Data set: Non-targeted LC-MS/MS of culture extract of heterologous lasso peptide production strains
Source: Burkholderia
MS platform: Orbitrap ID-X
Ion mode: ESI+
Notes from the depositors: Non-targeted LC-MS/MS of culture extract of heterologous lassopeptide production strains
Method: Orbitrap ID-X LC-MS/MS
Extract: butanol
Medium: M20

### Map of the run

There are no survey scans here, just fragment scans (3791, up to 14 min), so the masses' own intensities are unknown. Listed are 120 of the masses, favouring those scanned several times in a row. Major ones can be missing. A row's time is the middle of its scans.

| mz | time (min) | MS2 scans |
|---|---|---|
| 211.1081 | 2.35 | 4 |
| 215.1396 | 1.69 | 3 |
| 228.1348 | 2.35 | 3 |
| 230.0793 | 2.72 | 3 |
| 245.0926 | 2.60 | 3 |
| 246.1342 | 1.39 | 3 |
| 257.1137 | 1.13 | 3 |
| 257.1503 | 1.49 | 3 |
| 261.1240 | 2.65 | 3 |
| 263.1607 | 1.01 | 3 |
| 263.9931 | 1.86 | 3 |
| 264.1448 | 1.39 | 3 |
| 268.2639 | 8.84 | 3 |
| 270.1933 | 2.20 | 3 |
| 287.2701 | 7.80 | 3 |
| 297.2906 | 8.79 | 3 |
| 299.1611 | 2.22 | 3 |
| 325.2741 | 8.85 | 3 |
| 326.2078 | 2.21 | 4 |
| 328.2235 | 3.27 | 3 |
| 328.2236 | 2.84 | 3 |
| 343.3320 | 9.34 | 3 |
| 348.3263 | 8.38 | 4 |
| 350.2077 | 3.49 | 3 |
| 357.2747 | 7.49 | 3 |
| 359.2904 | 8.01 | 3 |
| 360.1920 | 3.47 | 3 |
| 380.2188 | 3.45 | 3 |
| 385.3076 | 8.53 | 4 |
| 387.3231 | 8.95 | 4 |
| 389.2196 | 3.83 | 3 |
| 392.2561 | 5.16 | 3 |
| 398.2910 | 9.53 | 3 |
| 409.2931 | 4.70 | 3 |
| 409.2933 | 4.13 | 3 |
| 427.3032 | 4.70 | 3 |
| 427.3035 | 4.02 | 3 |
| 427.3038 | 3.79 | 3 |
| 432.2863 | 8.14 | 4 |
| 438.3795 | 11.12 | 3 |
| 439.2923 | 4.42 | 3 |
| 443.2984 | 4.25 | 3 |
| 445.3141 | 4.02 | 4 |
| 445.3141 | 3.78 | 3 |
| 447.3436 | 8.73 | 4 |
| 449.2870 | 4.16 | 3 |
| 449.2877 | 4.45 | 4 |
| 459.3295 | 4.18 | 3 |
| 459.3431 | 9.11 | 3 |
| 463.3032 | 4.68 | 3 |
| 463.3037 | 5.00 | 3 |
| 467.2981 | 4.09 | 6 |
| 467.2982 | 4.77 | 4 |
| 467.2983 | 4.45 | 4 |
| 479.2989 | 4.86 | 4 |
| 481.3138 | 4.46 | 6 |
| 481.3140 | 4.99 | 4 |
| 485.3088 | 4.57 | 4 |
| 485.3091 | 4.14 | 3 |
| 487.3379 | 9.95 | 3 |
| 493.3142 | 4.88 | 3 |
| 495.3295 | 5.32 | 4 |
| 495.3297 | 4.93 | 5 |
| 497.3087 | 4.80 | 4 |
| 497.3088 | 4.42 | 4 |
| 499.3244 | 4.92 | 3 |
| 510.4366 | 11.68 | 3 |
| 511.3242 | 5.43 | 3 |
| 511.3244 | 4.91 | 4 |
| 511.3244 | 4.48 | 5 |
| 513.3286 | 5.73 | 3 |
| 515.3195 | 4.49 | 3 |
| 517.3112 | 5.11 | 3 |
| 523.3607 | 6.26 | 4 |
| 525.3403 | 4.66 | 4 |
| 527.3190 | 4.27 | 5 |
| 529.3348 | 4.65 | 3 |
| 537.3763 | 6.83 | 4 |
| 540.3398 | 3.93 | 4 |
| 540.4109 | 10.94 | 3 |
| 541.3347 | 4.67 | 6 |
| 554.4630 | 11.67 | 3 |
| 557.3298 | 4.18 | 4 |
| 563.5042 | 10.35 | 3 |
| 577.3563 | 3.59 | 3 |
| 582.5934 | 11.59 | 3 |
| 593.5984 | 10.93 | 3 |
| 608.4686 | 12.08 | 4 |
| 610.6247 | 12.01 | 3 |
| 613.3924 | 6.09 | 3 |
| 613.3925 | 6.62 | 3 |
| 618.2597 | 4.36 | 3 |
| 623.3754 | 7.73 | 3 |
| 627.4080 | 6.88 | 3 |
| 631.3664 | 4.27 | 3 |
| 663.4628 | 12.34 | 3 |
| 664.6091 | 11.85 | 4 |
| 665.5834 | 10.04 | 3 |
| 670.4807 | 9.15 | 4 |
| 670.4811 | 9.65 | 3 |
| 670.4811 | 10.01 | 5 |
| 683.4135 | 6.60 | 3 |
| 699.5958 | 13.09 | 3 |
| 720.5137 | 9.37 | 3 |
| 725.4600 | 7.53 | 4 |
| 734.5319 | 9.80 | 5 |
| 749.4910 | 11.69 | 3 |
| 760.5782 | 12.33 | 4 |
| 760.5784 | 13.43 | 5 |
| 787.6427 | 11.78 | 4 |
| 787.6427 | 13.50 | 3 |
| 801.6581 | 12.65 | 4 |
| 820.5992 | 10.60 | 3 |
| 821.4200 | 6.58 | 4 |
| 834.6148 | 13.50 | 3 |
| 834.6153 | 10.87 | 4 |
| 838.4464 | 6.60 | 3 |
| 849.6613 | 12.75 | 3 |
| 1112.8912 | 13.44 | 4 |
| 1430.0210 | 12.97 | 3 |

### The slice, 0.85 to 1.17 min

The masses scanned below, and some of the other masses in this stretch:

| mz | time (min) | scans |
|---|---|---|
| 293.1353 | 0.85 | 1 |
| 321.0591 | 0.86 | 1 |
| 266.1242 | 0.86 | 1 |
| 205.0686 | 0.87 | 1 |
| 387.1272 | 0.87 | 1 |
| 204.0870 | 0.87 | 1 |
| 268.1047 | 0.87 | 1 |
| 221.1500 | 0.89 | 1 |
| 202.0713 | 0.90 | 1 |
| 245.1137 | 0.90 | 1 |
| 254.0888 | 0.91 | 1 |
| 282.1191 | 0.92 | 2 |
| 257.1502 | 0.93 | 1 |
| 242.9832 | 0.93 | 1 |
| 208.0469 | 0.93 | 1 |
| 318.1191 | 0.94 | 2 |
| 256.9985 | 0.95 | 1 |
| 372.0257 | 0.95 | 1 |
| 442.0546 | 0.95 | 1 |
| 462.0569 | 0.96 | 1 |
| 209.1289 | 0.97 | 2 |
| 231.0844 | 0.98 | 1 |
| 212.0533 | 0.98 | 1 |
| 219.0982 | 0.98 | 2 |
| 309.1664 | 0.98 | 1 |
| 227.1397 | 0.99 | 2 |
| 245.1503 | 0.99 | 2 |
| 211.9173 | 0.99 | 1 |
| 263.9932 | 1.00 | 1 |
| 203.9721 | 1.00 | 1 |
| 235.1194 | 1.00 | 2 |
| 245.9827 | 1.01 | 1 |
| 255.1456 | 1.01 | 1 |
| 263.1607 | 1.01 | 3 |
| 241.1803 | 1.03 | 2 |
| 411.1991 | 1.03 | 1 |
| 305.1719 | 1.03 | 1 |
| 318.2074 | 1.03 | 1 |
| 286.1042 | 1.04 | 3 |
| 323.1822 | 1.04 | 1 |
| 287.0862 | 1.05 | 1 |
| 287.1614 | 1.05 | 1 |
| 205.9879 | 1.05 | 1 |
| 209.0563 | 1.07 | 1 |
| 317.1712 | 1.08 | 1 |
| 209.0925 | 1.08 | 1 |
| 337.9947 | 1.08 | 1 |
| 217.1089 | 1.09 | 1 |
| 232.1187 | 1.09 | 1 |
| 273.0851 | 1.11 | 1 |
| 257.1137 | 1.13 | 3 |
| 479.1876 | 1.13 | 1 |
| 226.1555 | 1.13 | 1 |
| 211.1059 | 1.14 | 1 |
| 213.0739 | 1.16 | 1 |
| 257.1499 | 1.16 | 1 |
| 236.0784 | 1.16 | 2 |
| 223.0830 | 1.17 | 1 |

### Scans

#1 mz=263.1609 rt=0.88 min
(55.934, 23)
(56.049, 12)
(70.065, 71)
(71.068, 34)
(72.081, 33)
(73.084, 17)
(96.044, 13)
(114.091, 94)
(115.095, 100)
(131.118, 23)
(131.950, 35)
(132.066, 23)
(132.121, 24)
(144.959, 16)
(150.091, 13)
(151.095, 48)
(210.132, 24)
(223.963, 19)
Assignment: The ion is C11H23N2O5+. A better scan would help confirm this. Much of the strong signal is not assigned to this ion.

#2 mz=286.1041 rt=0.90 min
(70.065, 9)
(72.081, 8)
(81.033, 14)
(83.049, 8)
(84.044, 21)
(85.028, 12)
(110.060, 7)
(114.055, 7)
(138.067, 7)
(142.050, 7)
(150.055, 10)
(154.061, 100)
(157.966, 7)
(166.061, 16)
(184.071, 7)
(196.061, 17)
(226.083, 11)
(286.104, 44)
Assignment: Ion formula probably C11H16N3O6+. (p = 0.63).
Fragment ions:
- 70.065 C4H8N+
- 72.081 C4H10N+
- 81.033 C5H5O+
- 83.049 C5H7O+
- 84.044 C4H6NO+
- 85.028 C4H5O2+
- 110.060 C6H8NO+
- 114.055 C5H8NO2+
- 138.067 C6H8N3O+
- 142.050 C6H8NO3+
- 150.055 C8H8NO2+
- 154.061 C6H8N3O2+
- 166.061 C7H8N3O2+
- 184.071 C7H10N3O3+
- 196.061 C9H10NO4+ loss of C2H6N2O2
- 226.083 C9H12N3O4+ loss of C2H4O2
- 286.104 C11H16N3O6+ (precursor)

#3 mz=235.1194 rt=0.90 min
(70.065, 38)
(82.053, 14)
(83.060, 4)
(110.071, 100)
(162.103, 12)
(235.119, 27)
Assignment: Neutral formula C11H14N4O2 ([M+H]+); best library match Cyclo(his-pro), SMILES O=C1NC(Cc2cnc[nH]2)C(=O)N2CCCC12. Compound class: Organic acids and derivatives > Carboxylic acids and derivatives.
Fragment ions:
- 70.065 C4H8N+
- 83.060 C4H7N2+
- 110.071 C5H8N3+
- 162.103 C9H12N3+ loss of C2H3NO2
- 235.119 C11H15N4O2+ (precursor)

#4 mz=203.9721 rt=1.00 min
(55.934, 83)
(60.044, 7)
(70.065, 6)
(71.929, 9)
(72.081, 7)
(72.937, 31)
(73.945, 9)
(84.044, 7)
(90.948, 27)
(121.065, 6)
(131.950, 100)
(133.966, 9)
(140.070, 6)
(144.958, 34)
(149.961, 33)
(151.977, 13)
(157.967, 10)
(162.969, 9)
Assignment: Reads as inorganic or metal-containing ion. (p = 0.80)

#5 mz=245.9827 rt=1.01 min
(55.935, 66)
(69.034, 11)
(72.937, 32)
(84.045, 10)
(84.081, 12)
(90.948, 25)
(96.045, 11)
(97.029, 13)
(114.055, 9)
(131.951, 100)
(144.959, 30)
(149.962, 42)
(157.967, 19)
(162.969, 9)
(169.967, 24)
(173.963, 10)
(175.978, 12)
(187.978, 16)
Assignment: Reads as inorganic or metal-containing ion. (p = 0.80)

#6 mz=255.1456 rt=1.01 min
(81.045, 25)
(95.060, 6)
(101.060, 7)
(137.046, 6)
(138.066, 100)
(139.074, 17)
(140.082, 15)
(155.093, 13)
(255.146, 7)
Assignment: Ion formula probably C11H19N4O3+. (p = 0.77).
Fragment ions:
- 81.045 C4H5N2+
- 95.060 C5H7N2+
- 101.060 C5H9O2+
- 137.046 C5H5N4O+
- 138.066 C6H8N3O+
- 139.074 C6H9N3O+•
- 140.082 C6H10N3O+
- 155.093 C6H11N4O+
- 255.146 C11H19N4O3+ (precursor)

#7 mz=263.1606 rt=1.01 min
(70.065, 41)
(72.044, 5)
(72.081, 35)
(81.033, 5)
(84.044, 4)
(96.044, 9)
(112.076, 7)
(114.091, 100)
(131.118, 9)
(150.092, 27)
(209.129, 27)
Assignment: C11H23N2O5+; most likely C11H22N2O5 as [M+H]+. No structure assigned. (p = 0.86).
Fragment ions:
- 70.065 C4H8N+
- 72.044 C3H6NO+
- 72.081 C4H10N+
- 81.033 C5H5O+
- 84.044 C4H6NO+
- 96.044 C5H6NO+
- 112.076 C6H10NO+
- 114.091 C6H12NO+
- 131.118 C6H15N2O+
- 150.092 C9H12NO+
- 209.129 C11H17N2O2+ loss of 3 H2O

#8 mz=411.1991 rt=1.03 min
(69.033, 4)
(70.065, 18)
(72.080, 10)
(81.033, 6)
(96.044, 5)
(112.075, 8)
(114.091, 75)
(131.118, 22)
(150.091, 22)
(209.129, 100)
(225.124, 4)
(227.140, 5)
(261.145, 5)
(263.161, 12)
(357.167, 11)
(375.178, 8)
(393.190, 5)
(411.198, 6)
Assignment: Precursor loses 3 H2O to 357.167. Ranked ion formulas (unconfirmed): C17H27N6O6+, score 0.50; C16H31N2O10+, score 0.22. If right, neutral C17H26N6O6, [M+H]+. Under C17H27N6O6+: fragments: 393.190 C17H25N6O5+, 375.178 C17H23N6O4+, 357.167 C17H21N6O3+, 261.145 C11H21N2O5+, 227.140 C11H19N2O3+, 225.124 C11H17N2O3+, 209.129 C11H17N2O2+, 150.091 C9H12NO+, 131.118 C6H15N2O+, 114.091 C6H12NO+, 112.075 C6H10NO+, 96.044 C5H6NO+, 81.033 C5H5O+, 72.080 C4H10N+, 70.065 C4H8N+, 69.033 C4H5O+. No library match.

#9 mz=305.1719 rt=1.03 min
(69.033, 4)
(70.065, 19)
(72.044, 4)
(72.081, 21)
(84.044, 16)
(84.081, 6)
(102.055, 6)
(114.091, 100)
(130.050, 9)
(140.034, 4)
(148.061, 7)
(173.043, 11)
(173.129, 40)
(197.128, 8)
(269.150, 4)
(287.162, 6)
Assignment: Precursor loses C5H8O4 to 173.129. Ranked ion formulas (unconfirmed): C13H25N2O6+, score 0.85. If right, neutral C13H24N2O6, [M+H]+. Under C13H25N2O6+: fragments: 269.150 C13H21N2O4+, 197.128 C10H17N2O2+, 173.129 C8H17N2O2+, 148.061 C5H10NO4+, 140.034 C6H6NO3+, 130.050 C5H8NO3+, 114.091 C6H12NO+, 102.055 C4H8NO2+, 84.081 C5H10N+, 84.044 C4H6NO+, 72.081 C4H10N+, 72.044 C3H6NO+, 70.065 C4H8N+, 69.033 C4H5O+. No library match.

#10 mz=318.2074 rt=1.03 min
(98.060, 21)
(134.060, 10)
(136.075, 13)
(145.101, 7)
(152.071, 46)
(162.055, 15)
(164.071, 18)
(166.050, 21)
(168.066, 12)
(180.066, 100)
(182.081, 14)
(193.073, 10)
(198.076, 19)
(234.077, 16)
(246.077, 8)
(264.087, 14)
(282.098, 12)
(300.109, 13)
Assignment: The ion is C19H28NO3+. (p = 0.94).
Fragment ions:
- 98.060 C5H8NO+
- 134.060 C8H8NO+
- 136.075 C8H10NO+
- 145.101 C11H13+
- 152.071 C8H10NO2+
- 162.055 C9H8NO2+
- 164.071 C9H10NO2+
- 166.050 C8H8NO3+
- 168.066 C8H10NO3+
- 180.066 C9H10NO3+
- 182.081 C9H12NO3+
- 193.073 C10H11NO3+•

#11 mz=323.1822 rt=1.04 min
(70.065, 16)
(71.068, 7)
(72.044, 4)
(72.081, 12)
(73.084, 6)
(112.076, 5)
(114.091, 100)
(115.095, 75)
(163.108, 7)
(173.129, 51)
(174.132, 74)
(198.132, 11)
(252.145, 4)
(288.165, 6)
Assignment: Low-mass fragments fit 163.108 C6H15N2O3+, 114.091 C6H12NO+, 72.081 C4H10N+, 70.065 C4H8N+. No confident formula. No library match.

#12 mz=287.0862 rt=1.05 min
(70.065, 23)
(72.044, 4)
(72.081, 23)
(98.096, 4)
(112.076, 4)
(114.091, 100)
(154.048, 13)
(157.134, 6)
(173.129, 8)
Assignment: Low-mass fragments fit 114.091 C6H12NO+, 72.081 C4H10N+, 70.065 C4H8N+. No confident formula. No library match.

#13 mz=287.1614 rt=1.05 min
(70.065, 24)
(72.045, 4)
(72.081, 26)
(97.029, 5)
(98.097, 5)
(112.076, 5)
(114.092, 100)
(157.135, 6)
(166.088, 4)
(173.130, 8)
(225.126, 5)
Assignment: Low-mass fragments fit 114.092 C6H12NO+, 112.076 C6H10NO+, 98.097 C6H12N+, 97.029 C5H5O2+, 72.081 C4H10N+, 70.065 C4H8N+. Ranked ion formulas (unconfirmed): C13H23N2O5+, score 0.38. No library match.

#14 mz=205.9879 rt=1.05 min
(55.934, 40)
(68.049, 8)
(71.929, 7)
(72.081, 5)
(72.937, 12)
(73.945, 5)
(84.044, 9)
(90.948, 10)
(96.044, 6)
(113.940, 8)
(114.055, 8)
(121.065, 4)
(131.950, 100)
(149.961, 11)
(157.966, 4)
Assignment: Reads as inorganic or metal-containing ion. (p = 0.80)

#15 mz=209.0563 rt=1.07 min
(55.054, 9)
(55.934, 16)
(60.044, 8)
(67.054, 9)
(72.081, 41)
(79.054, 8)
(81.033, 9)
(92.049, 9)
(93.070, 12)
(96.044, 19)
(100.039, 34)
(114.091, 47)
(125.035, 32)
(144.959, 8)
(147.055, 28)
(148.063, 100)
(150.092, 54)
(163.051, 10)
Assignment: The ion is C9H9N2O4+. (p = 0.98).
Fragment ions:
- 67.054 C5H7+
- 79.054 C6H7+
- 81.033 C5H5O+
- 92.049 C6H6N+
- 93.070 C7H9+
- 96.044 C5H6NO+
- 100.039 C4H6NO2+
- 125.035 C5H5N2O2+ loss of C4H4O2
- 147.055 C8H7N2O+ loss of CH2O3
- 148.063 C8H8N2O+•
- 163.051 C8H7N2O2+ loss of CH2O2

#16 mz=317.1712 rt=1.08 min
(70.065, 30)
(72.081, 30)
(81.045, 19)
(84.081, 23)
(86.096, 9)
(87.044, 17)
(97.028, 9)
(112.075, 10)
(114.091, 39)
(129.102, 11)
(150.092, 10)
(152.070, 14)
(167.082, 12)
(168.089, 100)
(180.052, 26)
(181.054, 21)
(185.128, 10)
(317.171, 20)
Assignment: C14H25N2O6+; most likely C14H24N2O6 as [M+H]+. No structure assigned. (p = 0.77).
Fragment ions:
- 70.065 C4H8N+
- 72.081 C4H10N+
- 81.045 C4H5N2+
- 84.081 C5H10N+
- 86.096 C5H12N+
- 87.044 C4H7O2+
- 97.028 C5H5O2+
- 112.075 C6H10NO+
- 114.091 C6H12NO+
- 129.102 C6H13N2O+
- 150.092 C9H12NO+
- 152.070 C8H10NO2+
- 167.082 C8H11N2O2+
- 168.089 C8H12N2O2+•
- 185.128 C9H17N2O2+
- 317.171 C14H25N2O6+ (precursor)

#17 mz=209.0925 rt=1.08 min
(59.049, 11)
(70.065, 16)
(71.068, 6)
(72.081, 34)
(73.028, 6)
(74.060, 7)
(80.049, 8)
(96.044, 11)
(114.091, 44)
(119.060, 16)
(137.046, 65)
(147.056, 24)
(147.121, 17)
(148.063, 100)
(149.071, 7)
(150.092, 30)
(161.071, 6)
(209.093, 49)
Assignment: [M+H]+ of C10H12N2O3; a weak lead is 1-imidazo[1,2-a]pyridin-3-ylpropane-1,2,3-triol, OCC(O)C(O)c1cnc2ccccn12 or something close to it. (p = 0.50).
Structure candidates for C10H12N2O3 [M+H]+, most likely first:
- 1-imidazo[1,2-a]pyridin-3-ylpropane-1,2,3-triol, OCC(O)C(O)c1cnc2ccccn12 27%
- 1-(1H-pyrrolo[2,3-b]pyridin-3-yl)propane-1,2,3-triol, OCC(O)C(O)c1c[nH]c2ncccc12 3%
- other 70%
Fragment ions:
- 59.049 C3H7O+
- 70.065 C4H8N+
- 72.081 C4H10N+
- 73.028 C3H5O2+
- 74.060 C3H8NO+
- 80.049 C5H6N+
- 96.044 C5H6NO+
- 119.060 C7H7N2+ loss of C3H6O3
- 147.056 C8H7N2O+ loss of C2H6O2
- 148.063 C8H8N2O+•
- 149.071 C8H9N2O+ loss of C2H4O2
- 150.092 C9H12NO+ loss of CHNO2
- 161.071 C9H9N2O+ loss of CH4O2
- 209.093 C10H13N2O3+ (precursor)

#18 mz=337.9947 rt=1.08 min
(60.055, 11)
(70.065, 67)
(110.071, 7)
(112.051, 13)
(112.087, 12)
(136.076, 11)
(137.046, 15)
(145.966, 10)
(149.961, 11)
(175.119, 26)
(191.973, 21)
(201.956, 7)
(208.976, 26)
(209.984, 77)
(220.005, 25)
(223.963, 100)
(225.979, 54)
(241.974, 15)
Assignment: Probably not a sample metabolite as such: iron adduct ion, FeC10H10N4O6+. (p = 0.67)

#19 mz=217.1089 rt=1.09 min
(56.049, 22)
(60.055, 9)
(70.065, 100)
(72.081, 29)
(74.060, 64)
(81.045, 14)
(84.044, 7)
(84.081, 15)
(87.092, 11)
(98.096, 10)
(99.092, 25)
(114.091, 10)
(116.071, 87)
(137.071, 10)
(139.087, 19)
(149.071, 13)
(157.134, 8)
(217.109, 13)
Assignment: Low-mass fragments fit 157.134 C8H17N2O+, 139.087 C7H11N2O+, 137.071 C7H9N2O+, 114.091 C6H12NO+, 99.092 C5H11N2+, 98.096 C6H12N+, 87.092 C4H11N2+, 84.081 C5H10N+, 84.044 C4H6NO+, 81.045 C4H5N2+, 74.060 C3H8NO+, 72.081 C4H10N+, 70.065 C4H8N+, 56.049 C3H6N+. No confident formula. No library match.

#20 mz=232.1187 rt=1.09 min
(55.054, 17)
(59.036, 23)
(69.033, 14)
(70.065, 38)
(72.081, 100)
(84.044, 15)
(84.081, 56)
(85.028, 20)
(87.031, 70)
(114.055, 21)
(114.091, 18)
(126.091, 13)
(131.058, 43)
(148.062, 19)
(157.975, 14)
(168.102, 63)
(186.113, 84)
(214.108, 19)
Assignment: The ion is C10H18NO5+. (p = 0.99). Class: Carboxylic acids and derivatives.
Fragment ions:
- 55.054 C4H7+
- 69.033 C4H5O+
- 70.065 C4H8N+
- 72.081 C4H10N+
- 84.044 C4H6NO+
- 84.081 C5H10N+
- 85.028 C4H5O2+
- 114.055 C5H8NO2+
- 114.091 C6H12NO+
- 126.091 C7H12NO+
- 168.102 C9H14NO2+ loss of CH2O2 + H2O
- 186.113 C9H16NO3+ loss of CH2O2
- 214.108 C10H16NO4+ loss of H2O

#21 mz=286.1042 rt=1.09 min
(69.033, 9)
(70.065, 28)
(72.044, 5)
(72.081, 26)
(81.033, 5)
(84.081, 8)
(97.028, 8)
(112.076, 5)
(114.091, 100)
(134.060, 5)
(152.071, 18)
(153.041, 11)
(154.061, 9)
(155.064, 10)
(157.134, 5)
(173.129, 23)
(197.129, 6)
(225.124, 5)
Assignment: Low-mass fragments fit 154.061 C6H8N3O2+, 152.071 C8H10NO2+, 114.091 C6H12NO+, 97.028 C5H5O2+, 84.081 C5H10N+, 72.081 C4H10N+, 70.065 C4H8N+, 69.033 C4H5O+. Ranked ion formulas (unconfirmed): C11H16N3O6+, score 0.19. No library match.

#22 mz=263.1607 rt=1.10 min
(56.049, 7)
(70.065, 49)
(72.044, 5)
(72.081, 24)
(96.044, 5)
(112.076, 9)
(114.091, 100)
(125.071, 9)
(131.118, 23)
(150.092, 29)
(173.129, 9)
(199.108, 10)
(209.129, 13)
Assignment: C11H23N2O5+; most likely C11H22N2O5 as [M+H]+. No structure assigned. (p = 0.86).
Fragment ions:
- 56.049 C3H6N+
- 70.065 C4H8N+
- 72.044 C3H6NO+
- 72.081 C4H10N+
- 96.044 C5H6NO+
- 112.076 C6H10NO+
- 114.091 C6H12NO+
- 125.071 C6H9N2O+
- 131.118 C6H15N2O+
- 150.092 C9H12NO+
- 173.129 C8H17N2O2+ loss of C3H6O3
- 199.108 C9H15N2O3+
- 209.129 C11H17N2O2+ loss of 3 H2O

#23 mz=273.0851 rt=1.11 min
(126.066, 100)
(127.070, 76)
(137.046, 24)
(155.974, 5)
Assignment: Low-mass fragments fit 137.046 C5H5N4O+, 126.066 C5H8N3O+. No confident formula. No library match.

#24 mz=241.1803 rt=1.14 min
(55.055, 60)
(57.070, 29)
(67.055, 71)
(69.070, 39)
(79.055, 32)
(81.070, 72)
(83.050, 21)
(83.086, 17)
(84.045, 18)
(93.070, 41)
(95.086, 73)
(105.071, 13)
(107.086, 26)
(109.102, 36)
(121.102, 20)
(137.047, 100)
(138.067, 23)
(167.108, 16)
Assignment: Low-mass fragments fit 109.102 C8H13+, 107.086 C8H11+, 95.086 C7H11+, 93.070 C7H9+, 83.086 C6H11+, 83.050 C5H7O+, 81.070 C6H9+, 79.055 C6H7+, 69.070 C5H9+, 67.055 C5H7+, 57.070 C4H9+, 55.055 C4H7+. No confident formula. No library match.

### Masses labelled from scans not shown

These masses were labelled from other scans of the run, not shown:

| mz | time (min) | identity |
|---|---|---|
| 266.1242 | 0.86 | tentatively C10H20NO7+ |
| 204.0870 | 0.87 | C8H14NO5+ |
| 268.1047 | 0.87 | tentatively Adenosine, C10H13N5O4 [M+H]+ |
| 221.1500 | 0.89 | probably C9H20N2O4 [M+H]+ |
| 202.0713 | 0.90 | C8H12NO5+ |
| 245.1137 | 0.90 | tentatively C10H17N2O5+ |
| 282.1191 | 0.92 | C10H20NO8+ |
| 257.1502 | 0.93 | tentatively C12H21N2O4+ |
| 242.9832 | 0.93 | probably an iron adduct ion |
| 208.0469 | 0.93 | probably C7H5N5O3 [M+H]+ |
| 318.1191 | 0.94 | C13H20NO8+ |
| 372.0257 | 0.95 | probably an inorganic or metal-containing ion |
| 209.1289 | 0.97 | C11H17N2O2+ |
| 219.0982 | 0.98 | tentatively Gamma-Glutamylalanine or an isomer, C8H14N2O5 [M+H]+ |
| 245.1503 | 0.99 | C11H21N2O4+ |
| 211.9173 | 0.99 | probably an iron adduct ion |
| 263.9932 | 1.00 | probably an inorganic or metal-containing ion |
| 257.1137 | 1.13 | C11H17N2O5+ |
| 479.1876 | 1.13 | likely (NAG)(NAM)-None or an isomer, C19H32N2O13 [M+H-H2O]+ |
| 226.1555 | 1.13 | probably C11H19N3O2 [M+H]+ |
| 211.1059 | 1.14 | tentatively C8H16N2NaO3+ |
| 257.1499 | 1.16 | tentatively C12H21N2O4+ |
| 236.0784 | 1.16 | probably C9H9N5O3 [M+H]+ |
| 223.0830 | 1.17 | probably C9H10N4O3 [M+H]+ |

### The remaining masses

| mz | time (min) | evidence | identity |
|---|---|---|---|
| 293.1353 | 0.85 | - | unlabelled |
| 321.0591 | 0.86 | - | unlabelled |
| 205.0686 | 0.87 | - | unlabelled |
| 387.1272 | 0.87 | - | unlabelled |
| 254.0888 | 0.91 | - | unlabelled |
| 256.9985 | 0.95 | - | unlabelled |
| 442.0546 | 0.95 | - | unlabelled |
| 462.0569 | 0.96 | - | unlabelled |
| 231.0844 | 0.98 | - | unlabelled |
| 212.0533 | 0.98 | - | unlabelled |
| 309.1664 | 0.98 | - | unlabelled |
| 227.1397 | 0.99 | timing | probably [M+H-2H2O]+ of the molecule that gives 263.1607 (C11H22N2O5) |
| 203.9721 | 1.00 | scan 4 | probably an inorganic or metal-containing ion |
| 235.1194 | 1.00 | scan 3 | putatively Cyclo(his-pro), C11H14N4O2 [M+H]+ |
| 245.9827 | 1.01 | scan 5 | probably an inorganic or metal-containing ion |
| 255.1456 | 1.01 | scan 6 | tentatively C11H19N4O3+ |
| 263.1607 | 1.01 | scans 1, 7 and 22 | probably C11H22N2O5 [M+H]+ |
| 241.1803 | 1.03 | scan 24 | unlabelled |
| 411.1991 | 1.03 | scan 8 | unlabelled |
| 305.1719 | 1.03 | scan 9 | unlabelled |
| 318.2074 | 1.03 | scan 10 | C19H28NO3+ |
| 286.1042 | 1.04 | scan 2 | tentatively C11H16N3O6+ |
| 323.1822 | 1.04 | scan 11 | unlabelled |
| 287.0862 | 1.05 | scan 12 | unlabelled |
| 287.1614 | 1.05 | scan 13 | unlabelled |
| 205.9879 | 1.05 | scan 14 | probably an inorganic or metal-containing ion |
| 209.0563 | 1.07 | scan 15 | C9H9N2O4+ |
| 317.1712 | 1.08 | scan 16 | probably C14H24N2O6 [M+H]+ |
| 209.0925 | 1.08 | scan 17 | tentatively 1-imidazo[1,2-a]pyridin-3-ylpropane-1,2,3-triol or an isomer, C10H12N2O3 [M+H]+ |
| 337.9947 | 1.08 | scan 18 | probably an iron adduct ion |
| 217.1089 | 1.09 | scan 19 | unlabelled |
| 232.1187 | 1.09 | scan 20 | C10H18NO5+ |
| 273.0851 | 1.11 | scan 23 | unlabelled |
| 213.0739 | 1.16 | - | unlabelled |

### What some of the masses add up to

- At 1.01 min, 2 masses probably come from one molecule, C11H22N2O5: 263.1607 [M+H]+ and 227.1397 [M+H-2H2O]+.